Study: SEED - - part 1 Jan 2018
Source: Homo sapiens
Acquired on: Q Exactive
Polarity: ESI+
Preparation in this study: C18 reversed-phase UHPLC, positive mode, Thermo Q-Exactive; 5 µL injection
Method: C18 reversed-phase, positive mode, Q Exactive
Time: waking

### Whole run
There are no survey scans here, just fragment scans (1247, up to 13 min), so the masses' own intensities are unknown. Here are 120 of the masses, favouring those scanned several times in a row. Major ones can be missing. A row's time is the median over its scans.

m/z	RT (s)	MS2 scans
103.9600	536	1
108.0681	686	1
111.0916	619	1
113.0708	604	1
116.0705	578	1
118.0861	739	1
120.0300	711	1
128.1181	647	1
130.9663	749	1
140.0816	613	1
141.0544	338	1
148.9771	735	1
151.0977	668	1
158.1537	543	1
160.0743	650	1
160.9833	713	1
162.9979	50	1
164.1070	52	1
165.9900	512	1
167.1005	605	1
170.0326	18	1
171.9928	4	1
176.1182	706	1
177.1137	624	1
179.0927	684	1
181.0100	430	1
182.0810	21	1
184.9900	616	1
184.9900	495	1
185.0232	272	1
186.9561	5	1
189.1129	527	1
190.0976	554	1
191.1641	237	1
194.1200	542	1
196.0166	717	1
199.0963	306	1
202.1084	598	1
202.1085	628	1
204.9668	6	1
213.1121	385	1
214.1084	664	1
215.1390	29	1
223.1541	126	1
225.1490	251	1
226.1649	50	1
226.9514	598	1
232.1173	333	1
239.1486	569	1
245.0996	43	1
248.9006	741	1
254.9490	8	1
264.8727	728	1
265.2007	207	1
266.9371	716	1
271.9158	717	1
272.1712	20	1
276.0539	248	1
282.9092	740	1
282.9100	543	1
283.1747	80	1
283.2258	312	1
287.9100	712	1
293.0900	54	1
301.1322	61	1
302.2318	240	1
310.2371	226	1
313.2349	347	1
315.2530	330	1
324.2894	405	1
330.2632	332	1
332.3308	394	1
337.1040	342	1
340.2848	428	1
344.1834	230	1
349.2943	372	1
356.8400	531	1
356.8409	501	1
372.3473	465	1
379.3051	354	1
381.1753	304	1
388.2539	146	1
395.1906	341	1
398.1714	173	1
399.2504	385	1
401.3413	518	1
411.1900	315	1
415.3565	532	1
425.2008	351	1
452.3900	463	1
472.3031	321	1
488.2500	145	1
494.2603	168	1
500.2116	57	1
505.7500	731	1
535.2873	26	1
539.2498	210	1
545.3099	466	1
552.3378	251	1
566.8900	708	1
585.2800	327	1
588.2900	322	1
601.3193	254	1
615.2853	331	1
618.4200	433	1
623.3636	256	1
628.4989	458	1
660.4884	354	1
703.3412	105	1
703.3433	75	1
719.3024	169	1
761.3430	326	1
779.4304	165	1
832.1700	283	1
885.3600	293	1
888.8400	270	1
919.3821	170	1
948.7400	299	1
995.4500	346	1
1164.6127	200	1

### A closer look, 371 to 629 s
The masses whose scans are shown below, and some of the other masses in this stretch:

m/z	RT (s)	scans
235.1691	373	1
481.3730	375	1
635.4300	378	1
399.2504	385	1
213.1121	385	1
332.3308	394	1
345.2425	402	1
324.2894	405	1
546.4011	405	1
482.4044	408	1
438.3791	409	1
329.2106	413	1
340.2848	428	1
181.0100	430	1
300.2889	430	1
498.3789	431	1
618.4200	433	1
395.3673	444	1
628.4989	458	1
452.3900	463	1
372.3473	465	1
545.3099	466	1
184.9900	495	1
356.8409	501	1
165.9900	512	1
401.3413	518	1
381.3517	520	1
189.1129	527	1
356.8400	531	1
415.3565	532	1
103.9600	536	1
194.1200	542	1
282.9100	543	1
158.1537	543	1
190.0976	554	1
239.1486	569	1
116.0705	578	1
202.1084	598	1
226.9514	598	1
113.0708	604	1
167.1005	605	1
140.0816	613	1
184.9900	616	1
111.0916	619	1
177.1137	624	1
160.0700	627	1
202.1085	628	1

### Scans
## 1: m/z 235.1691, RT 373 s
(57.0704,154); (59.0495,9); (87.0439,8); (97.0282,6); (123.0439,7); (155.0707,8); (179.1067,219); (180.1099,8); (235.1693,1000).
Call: Ion formula C15H23O2+; adduct and structure open. Confidence 1.00.
Assigned peaks: 235.1693 = precursor | 179.1067 = C11H15O2+ | 59.0495 = C3H7O+ | 57.0704 = C4H9+

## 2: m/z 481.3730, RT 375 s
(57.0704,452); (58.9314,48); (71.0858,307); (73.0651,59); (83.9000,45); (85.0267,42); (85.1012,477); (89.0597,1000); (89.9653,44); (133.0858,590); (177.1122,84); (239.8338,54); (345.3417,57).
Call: C25H53O8+; most likely C25H52O8 as [M+H]+. No structure assigned. Confidence 0.95. Likely class: Organooxygen compounds.
Assigned peaks: 177.1122 = C8H17O4+ | 133.0858 = C6H13O3+ | 89.0597 = C4H9O2+ | 85.1012 = C6H13+ | 73.0651 = C4H9O+ | 71.0858 = C5H11+ | 57.0704 = C4H9+

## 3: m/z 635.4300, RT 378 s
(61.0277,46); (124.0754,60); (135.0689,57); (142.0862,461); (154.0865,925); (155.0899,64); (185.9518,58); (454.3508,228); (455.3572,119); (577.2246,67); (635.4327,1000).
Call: By mass alone: 154.0865 C8H12NO2+, 142.0862 C7H12NO2+.

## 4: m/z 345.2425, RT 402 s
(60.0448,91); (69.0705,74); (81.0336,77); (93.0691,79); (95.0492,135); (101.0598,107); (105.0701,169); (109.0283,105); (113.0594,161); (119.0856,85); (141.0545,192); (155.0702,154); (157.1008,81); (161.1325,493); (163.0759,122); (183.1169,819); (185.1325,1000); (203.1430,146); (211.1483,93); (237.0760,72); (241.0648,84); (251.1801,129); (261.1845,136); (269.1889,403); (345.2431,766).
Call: Ion formula C22H33O3+; adduct and structure open. Confidence 1.00.
Possible structures for C22H32O3 [M+H]+ (probability): CC1(C)OC2C(O1)C1C=CCCC1(C)C1CCC3(C)C(=O)CCC3C21 10% | none of these 90%
Assigned peaks: 345.2431 = precursor | 269.1889 = C19H25O+ | 261.1845 = C17H25O2+ | 251.1801 = C19H23+ | 211.1483 = C16H19+ | 203.1430 = C14H19O+ | 185.1325 = C14H17+ | 183.1169 = C14H15+ | 163.0759 = C10H11O2+ | 161.1325 = C12H17+ | 157.1008 = C12H13+ | 155.0702 = C8H11O3+ | 141.0545 = C7H9O3+ | 119.0856 = C9H11+ | 113.0594 = C6H9O2+ | 109.0283 = C6H5O2+ | 105.0701 = C8H9+ | 101.0598 = C5H9O2+ | 95.0492 = C6H7O+ | 93.0691 = C7H9+ | 81.0336 = C5H5O+ | 69.0705 = C5H9+

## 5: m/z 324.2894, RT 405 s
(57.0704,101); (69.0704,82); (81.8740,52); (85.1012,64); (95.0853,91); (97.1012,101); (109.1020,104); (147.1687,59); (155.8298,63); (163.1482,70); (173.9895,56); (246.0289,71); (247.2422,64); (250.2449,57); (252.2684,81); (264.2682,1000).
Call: Ion formula C20H38NO2+; adduct and structure open. Confidence 1.00.
Assigned peaks: 264.2682 = C18H34N+ | 252.2684 = C17H34N+ | 247.2422 = C18H31+ | 163.1482 = C12H19+ | 109.1020 = C8H13+ | 97.1012 = C7H13+ | 95.0853 = C7H11+ | 85.1012 = C6H13+ | 69.0704 = C5H9+ | 57.0704 = C4H9+

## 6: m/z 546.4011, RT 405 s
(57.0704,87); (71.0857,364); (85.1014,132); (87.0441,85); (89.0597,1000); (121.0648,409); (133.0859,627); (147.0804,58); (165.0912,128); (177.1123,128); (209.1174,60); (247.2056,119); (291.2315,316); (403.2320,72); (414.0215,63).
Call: C29H56NO8+; most likely C29H52O8 as [M+NH4]+. No structure assigned. Confidence 0.98. Likely class: Phenol ethers.
Possible structures for C29H52O8 [M+NH4]+ (probability): CCCCCCCCCc1ccc(OCCOCCOCCOCCOCCOCCOCCO)cc1 49% | CCCCCCC(C)(C)c1ccc(OCCOCCOCCOCCOCCOCCOCCO)cc1 6% | CCC(C)CCC(CC)c1ccc(OCCOCCOCCOCCOCCOCCOCCO)cc1 5% | CC(C)CCCCCCc1ccc(OCCOCCOCCOCCOCCOCCOCCO)cc1 3% | none of these 37%
Assigned peaks: 403.2320 = C20H35O8+ | 291.2315 = C19H31O2+ | 247.2056 = C17H27O+ | 209.1174 = C12H17O3+ | 165.0912 = C10H13O2+ | 147.0804 = C10H11O+ | 121.0648 = C8H9O+ | 87.0441 = C4H7O2+ | 85.1014 = C6H13+ | 71.0857 = C5H11+ | 57.0704 = C4H9+

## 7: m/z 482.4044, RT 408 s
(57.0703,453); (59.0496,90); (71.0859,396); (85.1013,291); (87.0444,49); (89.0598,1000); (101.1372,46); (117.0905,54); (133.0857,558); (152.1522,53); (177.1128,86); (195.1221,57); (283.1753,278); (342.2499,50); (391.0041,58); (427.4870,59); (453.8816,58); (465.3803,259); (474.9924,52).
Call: C25H56NO7+; most likely C25H52O7 as [M+NH4]+. No structure assigned. Confidence 0.97.
Assigned peaks: 465.3803 = C25H53O7+ | 283.1753 = C12H27O7+ | 195.1221 = C8H19O5+ | 117.0905 = C6H13O2+ | 87.0444 = C4H7O2+ | 85.1013 = C6H13+ | 71.0859 = C5H11+ | 59.0496 = C3H7O+ | 57.0703 = C4H9+

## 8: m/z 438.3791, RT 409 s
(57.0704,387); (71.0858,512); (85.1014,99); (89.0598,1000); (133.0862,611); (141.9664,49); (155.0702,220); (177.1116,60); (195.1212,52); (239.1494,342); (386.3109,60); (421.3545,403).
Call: C23H52NO6+; most likely C23H48O6 as [M+NH4]+. No structure assigned. Confidence 0.97. Likely class: Organooxygen compounds.
Assigned peaks: 239.1494 = C10H23O6+ | 155.0702 = C8H11O3+ | 85.1014 = C6H13+ | 71.0858 = C5H11+ | 57.0704 = C4H9+

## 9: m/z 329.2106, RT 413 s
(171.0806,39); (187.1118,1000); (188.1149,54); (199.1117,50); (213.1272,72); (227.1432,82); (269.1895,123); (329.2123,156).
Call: C21H29O3+; most likely C21H28O3 as [M+H]+. No structure assigned. Confidence 0.98. Likely class: Prenol lipids.
Possible structures for C21H28O3 [M+H]+ (probability): methyl 7-oxodehydroabietate, COC(=O)C1(C)CCCC2(C)c3ccc(C(C)C)cc3C(=O)CC12 49% | COC(=O)C1(C)CCCC2(C)c3cc(O)c(C(C)C)cc3C=CC12 14% | C=C(C)c1cc(O)cc2c1CCC1C(C)(C(=O)OC)CCCC21C 6% | none of these 31%
Assigned peaks: 329.2123 = precursor | 269.1895 = C19H25O+ | 227.1432 = C16H19O+ | 213.1272 = C15H17O+ | 199.1117 = C14H15O+ | 187.1118 = C13H15O+

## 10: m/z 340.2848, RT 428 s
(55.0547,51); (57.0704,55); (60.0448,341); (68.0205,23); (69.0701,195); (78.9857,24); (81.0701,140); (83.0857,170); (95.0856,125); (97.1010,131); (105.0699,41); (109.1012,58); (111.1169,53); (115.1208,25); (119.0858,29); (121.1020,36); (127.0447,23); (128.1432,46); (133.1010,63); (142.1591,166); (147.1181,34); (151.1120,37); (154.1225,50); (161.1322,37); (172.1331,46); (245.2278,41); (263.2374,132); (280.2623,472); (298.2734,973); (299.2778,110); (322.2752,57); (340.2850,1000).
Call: C20H38NO3+; most likely C20H37NO3 as [M+H]+. No structure assigned. Confidence 0.80. Likely class: Fatty Acyls.
Assigned peaks: 340.2850 = precursor | 322.2752 = C20H36NO2+ | 298.2734 = C18H36NO2+ | 280.2623 = C18H34NO+ | 263.2374 = C18H31O+ | 172.1331 = C9H18NO2+ | 154.1225 = C9H16NO+ | 142.1591 = C9H20N+ | 133.1010 = C10H13+ | 128.1432 = C8H18N+ | 111.1169 = C8H15+ | 109.1012 = C8H13+ | 105.0699 = C8H9+ | 97.1010 = C7H13+ | 95.0856 = C7H11+ | 83.0857 = C6H11+ | 81.0701 = C6H9+ | 69.0701 = C5H9+ | 60.0448 = C2H6NO+ | 57.0704 = C4H9+ | 55.0547 = C4H7+

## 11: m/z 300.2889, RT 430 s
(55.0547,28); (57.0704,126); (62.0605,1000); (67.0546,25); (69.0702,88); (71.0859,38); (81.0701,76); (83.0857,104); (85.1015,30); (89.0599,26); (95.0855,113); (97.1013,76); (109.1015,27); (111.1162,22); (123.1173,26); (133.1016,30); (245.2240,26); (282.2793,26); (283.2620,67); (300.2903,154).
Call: Putatively Palmitoylethanolamide (C18H37NO2, [M+H]+): CCCCCCCCCCCCCCCC(=O)NCCO Shorthand NAE 16:0. Chain isomers are possible.
Assigned peaks: 300.2903 = precursor | 283.2620 = C18H35O2+ | 282.2793 = C18H36NO+ | 123.1173 = C9H15+ | 109.1015 = C8H13+ | 97.1013 = C7H13+ | 95.0855 = C7H11+ | 85.1015 = C6H13+ | 83.0857 = C6H11+ | 81.0701 = C6H9+ | 71.0859 = C5H11+ | 69.0702 = C5H9+ | 67.0546 = C5H7+ | 62.0605 = C2H8NO+ | 57.0704 = C4H9+ | 55.0547 = C4H7+

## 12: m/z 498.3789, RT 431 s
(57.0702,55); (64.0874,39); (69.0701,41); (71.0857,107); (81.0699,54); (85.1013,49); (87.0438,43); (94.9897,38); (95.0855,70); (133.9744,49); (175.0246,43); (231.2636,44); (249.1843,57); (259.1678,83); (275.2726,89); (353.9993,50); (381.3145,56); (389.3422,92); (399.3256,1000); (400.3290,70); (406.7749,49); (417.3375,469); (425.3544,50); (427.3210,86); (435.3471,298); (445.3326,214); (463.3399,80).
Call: Ion formula C28H52NO6+; adduct and structure open. Confidence 0.90.
Assigned peaks: 463.3399 = C28H47O5+ | 445.3326 = C28H45O4+ | 435.3471 = C27H47O4+ | 427.3210 = C28H43O3+ | 417.3375 = C27H45O3+ | 399.3256 = C27H43O2+ | 389.3422 = C26H45O2+ | 381.3145 = C27H41O+ | 275.2726 = C20H35+ | 249.1843 = C16H25O2+ | 175.0246 = C6H7O6+ | 95.0855 = C7H11+ | 87.0438 = C4H7O2+ | 85.1013 = C6H13+ | 81.0699 = C6H9+ | 71.0857 = C5H11+ | 69.0701 = C5H9+ | 57.0702 = C4H9+

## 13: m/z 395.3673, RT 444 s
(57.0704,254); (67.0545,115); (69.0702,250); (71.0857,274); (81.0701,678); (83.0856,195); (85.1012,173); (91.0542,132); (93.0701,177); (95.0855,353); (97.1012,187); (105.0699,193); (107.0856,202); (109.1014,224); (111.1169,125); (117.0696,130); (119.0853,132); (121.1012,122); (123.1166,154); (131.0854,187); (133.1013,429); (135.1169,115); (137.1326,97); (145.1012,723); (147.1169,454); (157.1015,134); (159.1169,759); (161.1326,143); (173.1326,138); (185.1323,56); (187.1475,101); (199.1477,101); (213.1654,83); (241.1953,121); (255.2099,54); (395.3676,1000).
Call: C29H47+; most likely C29H50O2 as [M+H-2H2O]+. No structure assigned. Confidence 0.86. Likely class: Steroids and steroid derivatives.
Assigned peaks: 395.3676 = precursor | 255.2099 = C19H27+ | 241.1953 = C18H25+ | 199.1477 = C15H19+ | 187.1475 = C14H19+ | 185.1323 = C14H17+ | 173.1326 = C13H17+ | 161.1326 = C12H17+ | 159.1169 = C12H15+ | 157.1015 = C12H13+ | 147.1169 = C11H15+ | 145.1012 = C11H13+ | 137.1326 = C10H17+ | 135.1169 = C10H15+ | 133.1013 = C10H13+ | 131.0854 = C10H11+ | 123.1166 = C9H15+ | 121.1012 = C9H13+ | 119.0853 = C9H11+ | 117.0696 = C9H9+ | 111.1169 = C8H15+ | 109.1014 = C8H13+ | 107.0856 = C8H11+ | 105.0699 = C8H9+ | 97.1012 = C7H13+ | 95.0855 = C7H11+ | 93.0701 = C7H9+ | 91.0542 = C7H7+ | 85.1012 = C6H13+ | 83.0856 = C6H11+ | 81.0701 = C6H9+ | 71.0857 = C5H11+ | 69.0702 = C5H9+ | 67.0545 = C5H7+ | 57.0704 = C4H9+

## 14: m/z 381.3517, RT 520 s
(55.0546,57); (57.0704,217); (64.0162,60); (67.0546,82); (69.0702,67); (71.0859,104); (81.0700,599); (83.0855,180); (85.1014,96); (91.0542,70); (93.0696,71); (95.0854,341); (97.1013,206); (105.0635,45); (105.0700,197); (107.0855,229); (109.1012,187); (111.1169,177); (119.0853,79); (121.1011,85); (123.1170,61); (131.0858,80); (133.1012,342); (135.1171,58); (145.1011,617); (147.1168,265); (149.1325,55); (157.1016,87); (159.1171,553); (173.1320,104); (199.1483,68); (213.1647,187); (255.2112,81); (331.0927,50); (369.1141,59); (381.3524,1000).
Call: C28H45+; most likely C28H48O2 as [M+H-2H2O]+. No structure assigned. Confidence 0.82. Likely class: Steroids and steroid derivatives.
Possible structures for C28H48O2 [M+H-2H2O]+ (probability): CC(C)C(C)CCC(C)C1CCC2C3C(O)C=C4CC(O)CCC4(C)C3CCC12C 10% | none of these 90%
Assigned peaks: 381.3524 = precursor | 255.2112 = C19H27+ | 213.1647 = C16H21+ | 199.1483 = C15H19+ | 173.1320 = C13H17+ | 159.1171 = C12H15+ | 157.1016 = C12H13+ | 149.1325 = C11H17+ | 147.1168 = C11H15+ | 145.1011 = C11H13+ | 135.1171 = C10H15+ | 133.1012 = C10H13+ | 131.0858 = C10H11+ | 123.1170 = C9H15+ | 121.1011 = C9H13+ | 119.0853 = C9H11+ | 111.1169 = C8H15+ | 109.1012 = C8H13+ | 107.0855 = C8H11+ | 105.0700 = C8H9+ | 97.1013 = C7H13+ | 95.0854 = C7H11+ | 93.0696 = C7H9+ | 91.0542 = C7H7+ | 85.1014 = C6H13+ | 83.0855 = C6H11+ | 81.0700 = C6H9+ | 71.0859 = C5H11+ | 69.0702 = C5H9+ | 67.0546 = C5H7+ | 57.0704 = C4H9+ | 55.0546 = C4H7+

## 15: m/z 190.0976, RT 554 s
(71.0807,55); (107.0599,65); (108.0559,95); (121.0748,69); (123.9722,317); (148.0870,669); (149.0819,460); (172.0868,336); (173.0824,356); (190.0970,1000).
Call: C10H12N3O+; most likely C10H11N3O as [M+H]+. No structure assigned.

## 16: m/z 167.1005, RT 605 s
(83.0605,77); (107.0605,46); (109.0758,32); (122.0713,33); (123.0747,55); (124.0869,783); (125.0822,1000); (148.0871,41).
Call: Ion formula C8H12N3O+; adduct and structure open. The selected precursor is its M+1 isotope peak.

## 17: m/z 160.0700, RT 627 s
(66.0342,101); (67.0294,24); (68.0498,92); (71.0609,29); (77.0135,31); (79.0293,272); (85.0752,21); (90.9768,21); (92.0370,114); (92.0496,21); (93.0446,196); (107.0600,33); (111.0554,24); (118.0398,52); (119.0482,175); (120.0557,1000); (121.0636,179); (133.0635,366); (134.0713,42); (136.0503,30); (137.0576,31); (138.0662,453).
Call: By mass alone: 93.0446 C5H5N2+.

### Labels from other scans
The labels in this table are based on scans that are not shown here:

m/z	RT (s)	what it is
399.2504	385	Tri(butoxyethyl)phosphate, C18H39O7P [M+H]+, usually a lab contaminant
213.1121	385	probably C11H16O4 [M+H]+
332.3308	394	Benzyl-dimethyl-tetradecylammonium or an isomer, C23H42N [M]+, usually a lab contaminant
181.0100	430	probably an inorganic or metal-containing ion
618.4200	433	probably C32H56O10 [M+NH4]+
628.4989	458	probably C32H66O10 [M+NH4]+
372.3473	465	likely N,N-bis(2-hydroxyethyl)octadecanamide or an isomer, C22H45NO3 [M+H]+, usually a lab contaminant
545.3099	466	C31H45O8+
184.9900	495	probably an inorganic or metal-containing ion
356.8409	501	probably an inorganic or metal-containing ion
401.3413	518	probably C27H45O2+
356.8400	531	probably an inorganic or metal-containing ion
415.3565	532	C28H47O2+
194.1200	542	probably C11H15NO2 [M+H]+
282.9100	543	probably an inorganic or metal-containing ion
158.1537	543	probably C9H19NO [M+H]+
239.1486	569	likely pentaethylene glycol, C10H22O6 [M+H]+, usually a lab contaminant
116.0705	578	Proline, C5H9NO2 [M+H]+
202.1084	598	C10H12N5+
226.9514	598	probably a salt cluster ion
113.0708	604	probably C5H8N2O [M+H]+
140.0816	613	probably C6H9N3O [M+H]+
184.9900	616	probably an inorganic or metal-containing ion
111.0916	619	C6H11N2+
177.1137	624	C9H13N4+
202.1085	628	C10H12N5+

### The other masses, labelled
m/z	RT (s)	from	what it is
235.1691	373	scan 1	C15H23O2+
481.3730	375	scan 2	probably C25H52O8 [M+H]+
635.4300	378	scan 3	unlabelled
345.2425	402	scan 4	C22H33O3+
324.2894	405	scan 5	C20H38NO2+
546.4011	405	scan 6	probably C29H52O8 [M+NH4]+
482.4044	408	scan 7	probably C25H52O7 [M+NH4]+
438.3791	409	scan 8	probably C23H48O6 [M+NH4]+
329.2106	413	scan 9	probably C21H28O3 [M+H]+
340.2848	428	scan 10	probably C20H37NO3 [M+H]+
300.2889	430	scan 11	putatively Palmitoylethanolamide or an isomer, C18H37NO2 [M+H]+
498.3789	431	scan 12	C28H52NO6+
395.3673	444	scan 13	probably C29H50O2 [M+H-2H2O]+
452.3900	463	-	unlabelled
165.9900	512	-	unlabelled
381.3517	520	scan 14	probably C28H48O2 [M+H-2H2O]+
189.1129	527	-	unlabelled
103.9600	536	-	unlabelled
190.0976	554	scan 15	probably C10H11N3O [M+H]+
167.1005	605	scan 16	perhaps an isotope peak of C8H12N3O+
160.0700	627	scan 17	unlabelled